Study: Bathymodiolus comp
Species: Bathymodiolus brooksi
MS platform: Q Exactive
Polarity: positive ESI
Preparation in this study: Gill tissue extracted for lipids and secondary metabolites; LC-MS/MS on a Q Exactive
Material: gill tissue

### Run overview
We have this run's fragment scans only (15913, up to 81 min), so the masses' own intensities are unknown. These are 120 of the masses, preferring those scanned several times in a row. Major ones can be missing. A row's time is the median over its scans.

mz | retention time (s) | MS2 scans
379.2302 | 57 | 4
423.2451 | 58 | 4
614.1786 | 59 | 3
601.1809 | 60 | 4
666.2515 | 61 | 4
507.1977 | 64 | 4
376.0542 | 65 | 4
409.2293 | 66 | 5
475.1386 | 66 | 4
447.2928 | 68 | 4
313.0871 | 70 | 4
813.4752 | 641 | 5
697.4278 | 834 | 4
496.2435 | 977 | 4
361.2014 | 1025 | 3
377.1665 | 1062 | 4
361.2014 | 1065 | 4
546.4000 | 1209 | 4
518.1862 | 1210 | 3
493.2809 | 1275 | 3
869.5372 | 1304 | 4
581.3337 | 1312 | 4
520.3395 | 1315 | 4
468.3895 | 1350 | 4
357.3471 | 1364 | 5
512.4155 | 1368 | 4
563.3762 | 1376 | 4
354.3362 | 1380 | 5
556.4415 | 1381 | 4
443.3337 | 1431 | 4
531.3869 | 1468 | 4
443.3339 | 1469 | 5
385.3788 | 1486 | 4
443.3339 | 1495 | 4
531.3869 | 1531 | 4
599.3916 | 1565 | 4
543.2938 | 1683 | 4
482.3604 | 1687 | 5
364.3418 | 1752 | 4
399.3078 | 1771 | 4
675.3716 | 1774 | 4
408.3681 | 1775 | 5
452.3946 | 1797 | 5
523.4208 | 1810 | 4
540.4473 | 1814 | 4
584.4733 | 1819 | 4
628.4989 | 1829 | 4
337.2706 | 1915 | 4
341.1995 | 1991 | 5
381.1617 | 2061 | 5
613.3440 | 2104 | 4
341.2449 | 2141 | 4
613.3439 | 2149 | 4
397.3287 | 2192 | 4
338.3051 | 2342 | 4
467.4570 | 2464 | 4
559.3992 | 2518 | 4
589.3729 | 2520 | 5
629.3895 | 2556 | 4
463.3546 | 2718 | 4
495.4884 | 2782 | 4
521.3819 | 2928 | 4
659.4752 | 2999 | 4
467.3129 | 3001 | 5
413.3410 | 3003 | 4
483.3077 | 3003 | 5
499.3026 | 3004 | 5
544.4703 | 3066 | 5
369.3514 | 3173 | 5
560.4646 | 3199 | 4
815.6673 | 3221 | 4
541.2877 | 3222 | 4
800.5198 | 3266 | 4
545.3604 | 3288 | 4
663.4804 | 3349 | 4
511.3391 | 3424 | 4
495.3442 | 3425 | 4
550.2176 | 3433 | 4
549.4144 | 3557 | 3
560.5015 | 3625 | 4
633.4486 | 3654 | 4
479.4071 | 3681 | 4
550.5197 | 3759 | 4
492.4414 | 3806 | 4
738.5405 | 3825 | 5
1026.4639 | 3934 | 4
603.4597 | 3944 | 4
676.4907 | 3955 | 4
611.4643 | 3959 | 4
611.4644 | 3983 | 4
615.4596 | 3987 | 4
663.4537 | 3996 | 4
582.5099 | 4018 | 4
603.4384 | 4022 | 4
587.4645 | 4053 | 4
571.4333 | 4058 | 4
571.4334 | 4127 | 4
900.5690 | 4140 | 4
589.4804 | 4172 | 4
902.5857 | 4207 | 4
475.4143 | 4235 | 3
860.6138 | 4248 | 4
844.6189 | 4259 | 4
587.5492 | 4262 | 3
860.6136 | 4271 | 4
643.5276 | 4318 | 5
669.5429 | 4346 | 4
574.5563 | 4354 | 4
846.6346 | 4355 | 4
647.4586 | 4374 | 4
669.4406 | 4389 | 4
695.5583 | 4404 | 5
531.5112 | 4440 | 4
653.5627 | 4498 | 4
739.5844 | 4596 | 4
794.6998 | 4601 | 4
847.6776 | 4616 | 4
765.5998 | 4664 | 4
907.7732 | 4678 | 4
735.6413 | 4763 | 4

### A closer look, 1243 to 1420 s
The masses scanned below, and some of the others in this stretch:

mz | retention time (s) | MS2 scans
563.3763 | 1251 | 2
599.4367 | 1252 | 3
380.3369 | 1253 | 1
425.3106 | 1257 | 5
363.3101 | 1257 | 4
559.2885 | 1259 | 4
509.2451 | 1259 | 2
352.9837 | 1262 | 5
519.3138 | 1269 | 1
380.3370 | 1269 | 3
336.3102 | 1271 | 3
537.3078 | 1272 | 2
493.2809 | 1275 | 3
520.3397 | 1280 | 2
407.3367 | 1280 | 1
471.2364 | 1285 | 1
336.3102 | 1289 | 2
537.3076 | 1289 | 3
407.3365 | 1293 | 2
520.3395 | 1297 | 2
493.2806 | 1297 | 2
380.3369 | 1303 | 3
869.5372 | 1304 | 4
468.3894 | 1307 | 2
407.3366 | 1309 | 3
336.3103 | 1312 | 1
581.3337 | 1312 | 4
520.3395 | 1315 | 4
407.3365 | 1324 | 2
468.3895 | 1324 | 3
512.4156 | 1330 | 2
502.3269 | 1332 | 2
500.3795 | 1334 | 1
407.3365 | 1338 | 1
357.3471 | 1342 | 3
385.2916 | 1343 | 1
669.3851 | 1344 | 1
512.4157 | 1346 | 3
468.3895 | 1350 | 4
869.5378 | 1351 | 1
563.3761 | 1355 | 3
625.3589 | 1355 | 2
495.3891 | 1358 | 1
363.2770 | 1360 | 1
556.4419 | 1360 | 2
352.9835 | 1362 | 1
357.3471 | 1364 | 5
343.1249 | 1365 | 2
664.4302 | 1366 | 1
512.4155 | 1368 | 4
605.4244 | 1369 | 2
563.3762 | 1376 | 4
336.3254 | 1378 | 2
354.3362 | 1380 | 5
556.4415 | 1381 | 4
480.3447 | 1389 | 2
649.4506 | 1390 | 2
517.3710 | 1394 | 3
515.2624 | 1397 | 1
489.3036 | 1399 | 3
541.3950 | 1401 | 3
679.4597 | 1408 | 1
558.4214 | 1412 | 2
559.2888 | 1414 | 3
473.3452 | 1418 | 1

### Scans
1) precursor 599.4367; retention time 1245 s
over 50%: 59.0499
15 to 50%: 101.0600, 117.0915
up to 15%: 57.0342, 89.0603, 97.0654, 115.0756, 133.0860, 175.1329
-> [M+H]+ of C30H62O11; a weak lead is CC(O)COC(C)COC(C)COC(C)COC(C)COCC(C)OCC(C)OCC(C)OCC(C)OCC(C)O or something close to it.
Annotated peaks: m/z 57.0342 C3H5O+ | m/z 59.0499 C3H7O+ | m/z 89.0603 C4H9O2+ | m/z 101.0600 C5H9O2+ | m/z 117.0915 C6H13O2+

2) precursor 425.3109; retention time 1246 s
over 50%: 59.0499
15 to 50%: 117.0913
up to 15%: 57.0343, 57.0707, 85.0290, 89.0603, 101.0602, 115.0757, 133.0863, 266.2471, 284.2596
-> [M+H]+ of C21H44O8, probably PPG (7), CC(O)COC(C)COC(C)COC(C)COC(C)COC(C)COC(C)CO.
Annotated peaks: m/z 57.0343 C3H5O+ | m/z 59.0499 C3H7O+ | m/z 85.0290 C4H5O2+ | m/z 89.0603 C4H9O2+ (piece *COC(C)CO) | m/z 101.0602 C5H9O2+ | m/z 117.0913 C6H13O2+
Chance of each structure for C21H44O8 [M+H]+: PPG (7), CC(O)COC(C)COC(C)COC(C)COC(C)COC(C)COC(C)CO (72%) | not listed (28%)

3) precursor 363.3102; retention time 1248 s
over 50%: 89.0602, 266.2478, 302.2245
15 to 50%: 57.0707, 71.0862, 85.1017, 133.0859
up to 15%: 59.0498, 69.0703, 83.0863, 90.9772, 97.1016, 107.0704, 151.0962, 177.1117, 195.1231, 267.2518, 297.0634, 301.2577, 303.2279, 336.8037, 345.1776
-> [M+H]+ of C20H42O5; probably 3,6,9,12-Tetraoxatetracosan-1-ol, CCCCCCCCCCCCOCCOCCOCCOCCO or a near isomer.
Annotated peaks: m/z 57.0707 C4H9+ | m/z 59.0498 C3H7O+ | m/z 71.0862 C5H11+ | m/z 85.1017 C6H13+ | m/z 97.1016 C7H13+ | m/z 107.0704 C4H11O3+ | m/z 151.0962 C6H15O4+ | m/z 195.1231 C8H19O5+
Chance of each structure for C20H42O5 [M+H]+: 3,6,9,12-Tetraoxatetracosan-1-ol, CCCCCCCCCCCCOCCOCCOCCOCCO (27%) | not listed (73%)

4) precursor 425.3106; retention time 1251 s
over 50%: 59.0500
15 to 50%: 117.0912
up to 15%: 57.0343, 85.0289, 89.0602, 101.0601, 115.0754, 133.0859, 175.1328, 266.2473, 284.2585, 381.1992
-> [M+H]+ of C21H44O8, probably PPG (7), CC(O)COC(C)COC(C)COC(C)COC(C)COC(C)COC(C)CO.
Annotated peaks: m/z 57.0343 C3H5O+ | m/z 59.0500 C3H7O+ | m/z 85.0289 C4H5O2+ | m/z 89.0602 C4H9O2+ (piece *COC(C)CO) | m/z 101.0601 C5H9O2+ | m/z 117.0912 C6H13O2+
Chance of each structure for C21H44O8 [M+H]+: PPG (7), CC(O)COC(C)COC(C)COC(C)COC(C)COC(C)COC(C)CO (72%) | not listed (28%)

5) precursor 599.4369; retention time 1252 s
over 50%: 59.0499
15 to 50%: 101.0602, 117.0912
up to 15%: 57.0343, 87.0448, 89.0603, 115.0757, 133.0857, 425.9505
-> [M+H]+ of C30H62O11; a weak lead is CC(O)COC(C)COC(C)COC(C)COC(C)COCC(C)OCC(C)OCC(C)OCC(C)OCC(C)O or something close to it.
Annotated peaks: m/z 57.0343 C3H5O+ | m/z 59.0499 C3H7O+ | m/z 89.0603 C4H9O2+ | m/z 101.0602 C5H9O2+ | m/z 117.0912 C6H13O2+ | m/z 133.0857 C6H13O3+

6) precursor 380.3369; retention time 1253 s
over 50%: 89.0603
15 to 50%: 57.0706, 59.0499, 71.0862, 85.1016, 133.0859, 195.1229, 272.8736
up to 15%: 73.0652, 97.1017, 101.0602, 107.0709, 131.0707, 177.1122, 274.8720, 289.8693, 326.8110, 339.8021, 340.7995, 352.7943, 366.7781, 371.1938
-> [M+NH4]+ of C20H42O5; probably 3,6,9,12-Tetraoxatetracosan-1-ol, CCCCCCCCCCCCOCCOCCOCCOCCO or a near isomer.
Annotated peaks: m/z 57.0706 C4H9+ | m/z 59.0499 C3H7O+ | m/z 71.0862 C5H11+ | m/z 85.1016 C6H13+ | m/z 101.0602 C5H9O2+ | m/z 107.0709 C4H11O3+ | m/z 195.1229 C8H19O5+

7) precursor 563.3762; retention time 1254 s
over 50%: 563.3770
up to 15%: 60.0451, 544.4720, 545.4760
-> The ion is C27H56NaO10+. This ion alone may not settle the call.

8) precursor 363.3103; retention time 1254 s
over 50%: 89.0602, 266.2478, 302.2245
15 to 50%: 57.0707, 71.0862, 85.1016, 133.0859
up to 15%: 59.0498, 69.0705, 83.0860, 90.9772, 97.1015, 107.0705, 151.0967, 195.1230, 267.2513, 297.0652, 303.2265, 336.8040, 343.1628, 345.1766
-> [M+H]+ of C20H42O5; probably 3,6,9,12-Tetraoxatetracosan-1-ol, CCCCCCCCCCCCOCCOCCOCCOCCO or a near isomer. Class: Organooxygen compounds.
Annotated peaks: m/z 57.0707 C4H9+ | m/z 59.0498 C3H7O+ | m/z 69.0705 C5H9+ | m/z 71.0862 C5H11+ | m/z 85.1016 C6H13+ | m/z 107.0705 C4H11O3+ | m/z 151.0967 C6H15O4+ | m/z 195.1230 C8H19O5+
Chance of each structure for C20H42O5 [M+H]+: 3,6,9,12-Tetraoxatetracosan-1-ol, CCCCCCCCCCCCOCCOCCOCCOCCO (27%) | not listed (73%)

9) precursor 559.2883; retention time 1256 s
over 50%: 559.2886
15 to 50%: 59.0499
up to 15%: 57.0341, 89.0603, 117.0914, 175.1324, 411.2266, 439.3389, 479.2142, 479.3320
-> By mass alone: 117.0914 C6H13O2+, 89.0603 C4H9O2+, 57.0341 C3H5O+.

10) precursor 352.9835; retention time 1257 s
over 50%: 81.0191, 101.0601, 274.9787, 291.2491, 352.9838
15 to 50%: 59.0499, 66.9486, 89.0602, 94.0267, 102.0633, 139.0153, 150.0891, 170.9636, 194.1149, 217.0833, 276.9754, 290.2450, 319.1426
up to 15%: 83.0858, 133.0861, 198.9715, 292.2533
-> By mass alone: 133.0861 C6H13O3+, 101.0601 C5H9O2+, 89.0602 C4H9O2+, 83.0858 C6H11+.

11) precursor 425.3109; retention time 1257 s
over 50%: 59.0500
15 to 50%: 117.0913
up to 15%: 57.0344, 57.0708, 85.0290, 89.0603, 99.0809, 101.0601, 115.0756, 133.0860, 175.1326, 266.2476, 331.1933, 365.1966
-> [M+H]+ of C21H44O8, probably PPG (7), CC(O)COC(C)COC(C)COC(C)COC(C)COC(C)COC(C)CO.
Annotated peaks: m/z 57.0344 C3H5O+ | m/z 59.0500 C3H7O+ | m/z 85.0290 C4H5O2+ | m/z 89.0603 C4H9O2+ (piece *COC(C)CO) | m/z 101.0601 C5H9O2+ | m/z 117.0913 C6H13O2+
Chance of each structure for C21H44O8 [M+H]+: PPG (7), CC(O)COC(C)COC(C)COC(C)COC(C)COC(C)COC(C)CO (71%) | not listed (29%)

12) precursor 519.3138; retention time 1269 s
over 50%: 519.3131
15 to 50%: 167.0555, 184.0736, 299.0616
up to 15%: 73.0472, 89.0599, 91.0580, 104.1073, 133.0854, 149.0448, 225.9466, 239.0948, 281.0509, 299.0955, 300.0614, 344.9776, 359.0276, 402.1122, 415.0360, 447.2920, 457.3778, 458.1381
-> Likely siloxane background ion.

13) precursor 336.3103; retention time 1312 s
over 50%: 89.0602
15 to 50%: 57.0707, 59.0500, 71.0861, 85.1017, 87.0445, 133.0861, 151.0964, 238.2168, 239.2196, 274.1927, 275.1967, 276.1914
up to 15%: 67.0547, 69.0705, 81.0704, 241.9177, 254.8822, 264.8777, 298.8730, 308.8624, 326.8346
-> Best ion formula, uncertain: C18H42NO4+. Class: Organooxygen compounds.
Annotated peaks: m/z 57.0707 C4H9+ | m/z 59.0500 C3H7O+ | m/z 67.0547 C5H7+ | m/z 69.0705 C5H9+ | m/z 71.0861 C5H11+ | m/z 81.0704 C6H9+ | m/z 85.1017 C6H13+ | m/z 87.0445 C4H7O2+ | m/z 151.0964 C6H15O4+ | m/z 238.2168 C15H28NO+

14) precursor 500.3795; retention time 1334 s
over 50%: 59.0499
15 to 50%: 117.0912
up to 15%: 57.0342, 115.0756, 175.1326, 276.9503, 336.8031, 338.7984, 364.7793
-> [M+NH4]+ of C24H50O9, probably PPG (8), CC(O)COC(C)COC(C)COC(C)COC(C)COC(C)COC(C)COC(C)CO. Class: Organooxygen compounds.
Annotated peaks: m/z 57.0342 C3H5O+ | m/z 59.0499 C3H7O+ | m/z 115.0756 C6H11O2+ | m/z 117.0912 C6H13O2+ | m/z 175.1326 C9H19O3+
Chance of each structure for C24H50O9 [M+NH4]+: PPG (8), CC(O)COC(C)COC(C)COC(C)COC(C)COC(C)COC(C)COC(C)CO (71%) | CC(O)COC(C)COC(C)COC(C)COCC(C)OCC(C)OCC(C)OCC(C)O (6%) | not listed (23%)

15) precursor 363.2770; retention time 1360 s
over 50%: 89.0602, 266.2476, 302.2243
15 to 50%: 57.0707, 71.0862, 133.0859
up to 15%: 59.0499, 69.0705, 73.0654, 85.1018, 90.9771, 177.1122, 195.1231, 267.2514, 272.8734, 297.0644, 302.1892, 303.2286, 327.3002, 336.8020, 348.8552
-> By mass alone: 133.0859 C6H13O3+, 89.0602 C4H9O2+, 85.1018 C6H13+, 71.0862 C5H11+.

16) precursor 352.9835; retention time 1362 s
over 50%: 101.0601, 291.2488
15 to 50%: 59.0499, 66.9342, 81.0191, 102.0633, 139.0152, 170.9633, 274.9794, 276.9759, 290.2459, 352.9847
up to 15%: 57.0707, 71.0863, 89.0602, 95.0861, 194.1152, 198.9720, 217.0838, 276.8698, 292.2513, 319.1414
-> By mass alone: 101.0601 C5H9O2+, 95.0861 C7H11+, 89.0602 C4H9O2+.

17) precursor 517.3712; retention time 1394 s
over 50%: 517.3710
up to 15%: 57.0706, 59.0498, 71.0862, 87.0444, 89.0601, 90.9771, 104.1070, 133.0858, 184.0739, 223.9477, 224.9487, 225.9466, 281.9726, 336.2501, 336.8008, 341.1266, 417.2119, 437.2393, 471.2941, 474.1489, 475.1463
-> By mass alone: 104.1070 C5H14NO+, 89.0601 C4H9O2+, 87.0444 C4H7O2+, 71.0862 C5H11+, 59.0498 C3H7O+.

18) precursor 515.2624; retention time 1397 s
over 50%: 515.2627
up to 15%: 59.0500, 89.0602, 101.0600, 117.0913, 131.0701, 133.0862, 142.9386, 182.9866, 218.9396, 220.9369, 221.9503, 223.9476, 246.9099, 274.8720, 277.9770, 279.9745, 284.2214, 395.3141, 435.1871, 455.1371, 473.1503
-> By mass alone: 133.0862 C6H13O3+, 117.0913 C6H13O2+, 101.0600 C5H9O2+, 89.0602 C4H9O2+.

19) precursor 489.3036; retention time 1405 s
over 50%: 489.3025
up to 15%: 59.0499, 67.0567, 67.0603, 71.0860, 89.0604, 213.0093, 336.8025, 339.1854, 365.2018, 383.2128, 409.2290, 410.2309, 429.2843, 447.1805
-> The ion is C23H46NaO9+. This ion alone may not settle the call.

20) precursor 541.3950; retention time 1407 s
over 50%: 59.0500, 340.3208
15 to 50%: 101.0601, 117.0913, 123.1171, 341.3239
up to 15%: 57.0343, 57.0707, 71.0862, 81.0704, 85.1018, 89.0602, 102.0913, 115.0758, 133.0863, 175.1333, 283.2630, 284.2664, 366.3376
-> [M+H]+ of C27H56O10; best candidate, uncertain: PPG (9), CC(O)COC(C)COC(C)COC(C)COC(C)COC(C)COC(C)COC(C)COC(C)CO. Class: Organooxygen compounds.
Annotated peaks: m/z 57.0343 C3H5O+ | m/z 59.0500 C3H7O+ | m/z 89.0602 C4H9O2+ | m/z 101.0601 C5H9O2+ | m/z 117.0913 C6H13O2+ | m/z 123.1171 C9H15+
Chance of each structure for C27H56O10 [M+H]+: PPG (9), CC(O)COC(C)COC(C)COC(C)COC(C)COC(C)COC(C)COC(C)COC(C)CO (63%) | not listed (37%)

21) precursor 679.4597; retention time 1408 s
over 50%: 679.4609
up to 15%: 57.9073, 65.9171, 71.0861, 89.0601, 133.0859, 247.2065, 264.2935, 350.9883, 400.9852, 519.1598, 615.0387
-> [M+Na]+ of C33H68O12, probably PPG (11), CC(O)COC(C)COC(C)COC(C)COC(C)COC(C)COC(C)COC(C)COC(C)COC(C)COC(C)CO. This ion alone may not settle the call.
Annotated peaks: m/z 71.0861 C5H11+ | m/z 89.0601 C4H9O2+ (piece *COC(C)CO) | m/z 133.0859 C6H13O3+ | m/z 247.2065 C17H27O+ | m/z 679.4609 C33H68NaO12+ (precursor)

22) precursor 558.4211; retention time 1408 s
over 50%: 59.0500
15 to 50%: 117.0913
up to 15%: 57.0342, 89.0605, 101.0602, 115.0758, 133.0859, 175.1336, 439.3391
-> [M+NH4]+ of C27H56O10; best candidate, uncertain: PPG (9), CC(O)COC(C)COC(C)COC(C)COC(C)COC(C)COC(C)COC(C)COC(C)CO.
Annotated peaks: m/z 57.0342 C3H5O+ | m/z 59.0500 C3H7O+ | m/z 89.0605 C4H9O2+ | m/z 117.0913 C6H13O2+ | m/z 175.1336 C9H19O3+
Chance of each structure for C27H56O10 [M+NH4]+: PPG (9), CC(O)COC(C)COC(C)COC(C)COC(C)COC(C)COC(C)COC(C)COC(C)CO (57%) | not listed (43%)

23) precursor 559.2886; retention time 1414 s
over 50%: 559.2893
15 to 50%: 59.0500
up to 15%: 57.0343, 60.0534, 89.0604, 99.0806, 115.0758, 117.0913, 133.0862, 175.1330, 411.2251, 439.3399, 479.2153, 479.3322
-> By mass alone: 117.0913 C6H13O2+, 89.0604 C4H9O2+.

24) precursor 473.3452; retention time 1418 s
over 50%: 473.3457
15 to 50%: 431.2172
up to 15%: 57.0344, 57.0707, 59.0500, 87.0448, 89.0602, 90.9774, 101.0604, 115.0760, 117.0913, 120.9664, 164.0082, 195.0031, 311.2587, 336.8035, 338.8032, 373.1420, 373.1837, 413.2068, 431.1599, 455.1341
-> By mass alone: 117.0913 C6H13O2+, 89.0602 C4H9O2+, 87.0448 C4H7O2+.

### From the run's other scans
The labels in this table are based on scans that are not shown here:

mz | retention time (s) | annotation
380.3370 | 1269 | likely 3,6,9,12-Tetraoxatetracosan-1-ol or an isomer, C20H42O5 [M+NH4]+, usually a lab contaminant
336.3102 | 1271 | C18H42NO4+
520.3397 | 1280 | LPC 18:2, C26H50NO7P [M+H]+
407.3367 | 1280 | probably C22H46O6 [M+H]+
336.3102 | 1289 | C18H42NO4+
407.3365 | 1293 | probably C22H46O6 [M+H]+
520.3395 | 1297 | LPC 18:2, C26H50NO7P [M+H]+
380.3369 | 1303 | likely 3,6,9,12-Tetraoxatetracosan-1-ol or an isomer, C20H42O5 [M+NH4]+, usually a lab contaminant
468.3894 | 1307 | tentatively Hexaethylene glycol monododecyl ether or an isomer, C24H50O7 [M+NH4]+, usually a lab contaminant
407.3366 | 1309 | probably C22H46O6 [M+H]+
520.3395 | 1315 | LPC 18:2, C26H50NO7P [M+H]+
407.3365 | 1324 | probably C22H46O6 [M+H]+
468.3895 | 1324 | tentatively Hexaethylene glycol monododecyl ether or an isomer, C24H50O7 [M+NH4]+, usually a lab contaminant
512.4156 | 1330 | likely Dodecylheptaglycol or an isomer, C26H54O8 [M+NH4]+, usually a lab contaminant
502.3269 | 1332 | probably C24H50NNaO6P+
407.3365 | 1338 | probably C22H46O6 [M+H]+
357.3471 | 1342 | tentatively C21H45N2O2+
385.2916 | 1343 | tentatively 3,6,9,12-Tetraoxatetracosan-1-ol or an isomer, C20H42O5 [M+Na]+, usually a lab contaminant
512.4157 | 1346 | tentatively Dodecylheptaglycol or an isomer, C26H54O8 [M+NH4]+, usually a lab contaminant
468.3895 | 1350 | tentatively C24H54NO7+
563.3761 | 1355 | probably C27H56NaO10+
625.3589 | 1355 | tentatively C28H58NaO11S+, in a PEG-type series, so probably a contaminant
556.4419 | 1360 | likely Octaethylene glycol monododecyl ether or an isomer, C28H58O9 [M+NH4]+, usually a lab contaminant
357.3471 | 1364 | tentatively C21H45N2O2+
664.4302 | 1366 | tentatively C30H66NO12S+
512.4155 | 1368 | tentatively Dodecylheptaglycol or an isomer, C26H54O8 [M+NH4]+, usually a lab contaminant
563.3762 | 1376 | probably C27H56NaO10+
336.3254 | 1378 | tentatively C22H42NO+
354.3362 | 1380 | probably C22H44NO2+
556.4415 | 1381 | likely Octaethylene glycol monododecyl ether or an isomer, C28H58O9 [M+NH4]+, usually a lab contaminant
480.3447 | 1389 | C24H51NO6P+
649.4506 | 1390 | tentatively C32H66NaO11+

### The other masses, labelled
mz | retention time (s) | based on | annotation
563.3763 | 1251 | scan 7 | probably C27H56NaO10+
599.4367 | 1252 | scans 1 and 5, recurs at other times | tentatively CC(O)COC(C)COC(C)COC(C)COC(C)COCC(C)OCC(C)OCC(C)OCC(C)OCC(C)O or an isomer, C30H62O11 [M+H]+, usually a lab contaminant (perhaps background, or a peak's tail)
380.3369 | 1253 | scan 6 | likely 3,6,9,12-Tetraoxatetracosan-1-ol or an isomer, C20H42O5 [M+NH4]+, usually a lab contaminant
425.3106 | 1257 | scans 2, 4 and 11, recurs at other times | likely PPG (7), C21H44O8 [M+H]+, usually a lab contaminant (perhaps background, or a peak's tail)
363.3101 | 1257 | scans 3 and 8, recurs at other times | likely 3,6,9,12-Tetraoxatetracosan-1-ol or an isomer, C20H42O5 [M+H]+, usually a lab contaminant (perhaps background, or a peak's tail)
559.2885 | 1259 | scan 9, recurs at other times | unlabelled (perhaps background, or a peak's tail)
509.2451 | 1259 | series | likely a PEG-type polymer or detergent, one of a series 44.026 Da apart in neutral mass
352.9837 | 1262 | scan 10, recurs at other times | unlabelled (perhaps background, or a peak's tail)
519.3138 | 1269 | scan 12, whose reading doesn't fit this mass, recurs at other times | unlabelled (perhaps background, or a peak's tail)
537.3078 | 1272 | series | likely a PEG-type polymer or detergent, one of a series 44.026 Da apart in neutral mass
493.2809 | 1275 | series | likely a PEG-type polymer or detergent, one of a series 44.026 Da apart in neutral mass
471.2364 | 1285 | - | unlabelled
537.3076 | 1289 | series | likely a PEG-type polymer or detergent, one of a series 44.026 Da apart in neutral mass
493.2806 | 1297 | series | likely a PEG-type polymer or detergent, one of a series 44.026 Da apart in neutral mass
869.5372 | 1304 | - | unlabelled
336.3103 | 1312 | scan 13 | tentatively C18H42NO4+
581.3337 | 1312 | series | likely a PEG-type polymer or detergent, one of a series 44.026 Da apart in neutral mass
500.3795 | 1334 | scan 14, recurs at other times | likely PPG (8), C24H50O9 [M+NH4]+, usually a lab contaminant (perhaps background, or a peak's tail)
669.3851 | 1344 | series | likely a PEG-type polymer or detergent, one of a series 44.026 Da apart in neutral mass
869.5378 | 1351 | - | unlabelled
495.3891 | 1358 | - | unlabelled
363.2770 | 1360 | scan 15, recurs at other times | unlabelled (perhaps background, or a peak's tail)
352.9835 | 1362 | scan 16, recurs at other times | unlabelled (perhaps background, or a peak's tail)
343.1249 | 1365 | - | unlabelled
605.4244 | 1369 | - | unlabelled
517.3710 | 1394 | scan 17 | unlabelled
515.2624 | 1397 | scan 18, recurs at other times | unlabelled (perhaps background, or a peak's tail)
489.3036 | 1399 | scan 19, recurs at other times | probably C23H46NaO9+ (perhaps background, or a peak's tail)
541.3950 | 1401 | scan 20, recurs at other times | tentatively PPG (9), C27H56O10 [M+H]+, usually a lab contaminant (perhaps background, or a peak's tail)
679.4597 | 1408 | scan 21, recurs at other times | likely PPG (11), C33H68O12 [M+Na]+, usually a lab contaminant (perhaps background, or a peak's tail)
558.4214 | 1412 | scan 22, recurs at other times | tentatively PPG (9), C27H56O10 [M+NH4]+, usually a lab contaminant (perhaps background, or a peak's tail)
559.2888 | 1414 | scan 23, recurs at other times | unlabelled (perhaps background, or a peak's tail)
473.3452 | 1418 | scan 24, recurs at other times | unlabelled (perhaps background, or a peak's tail)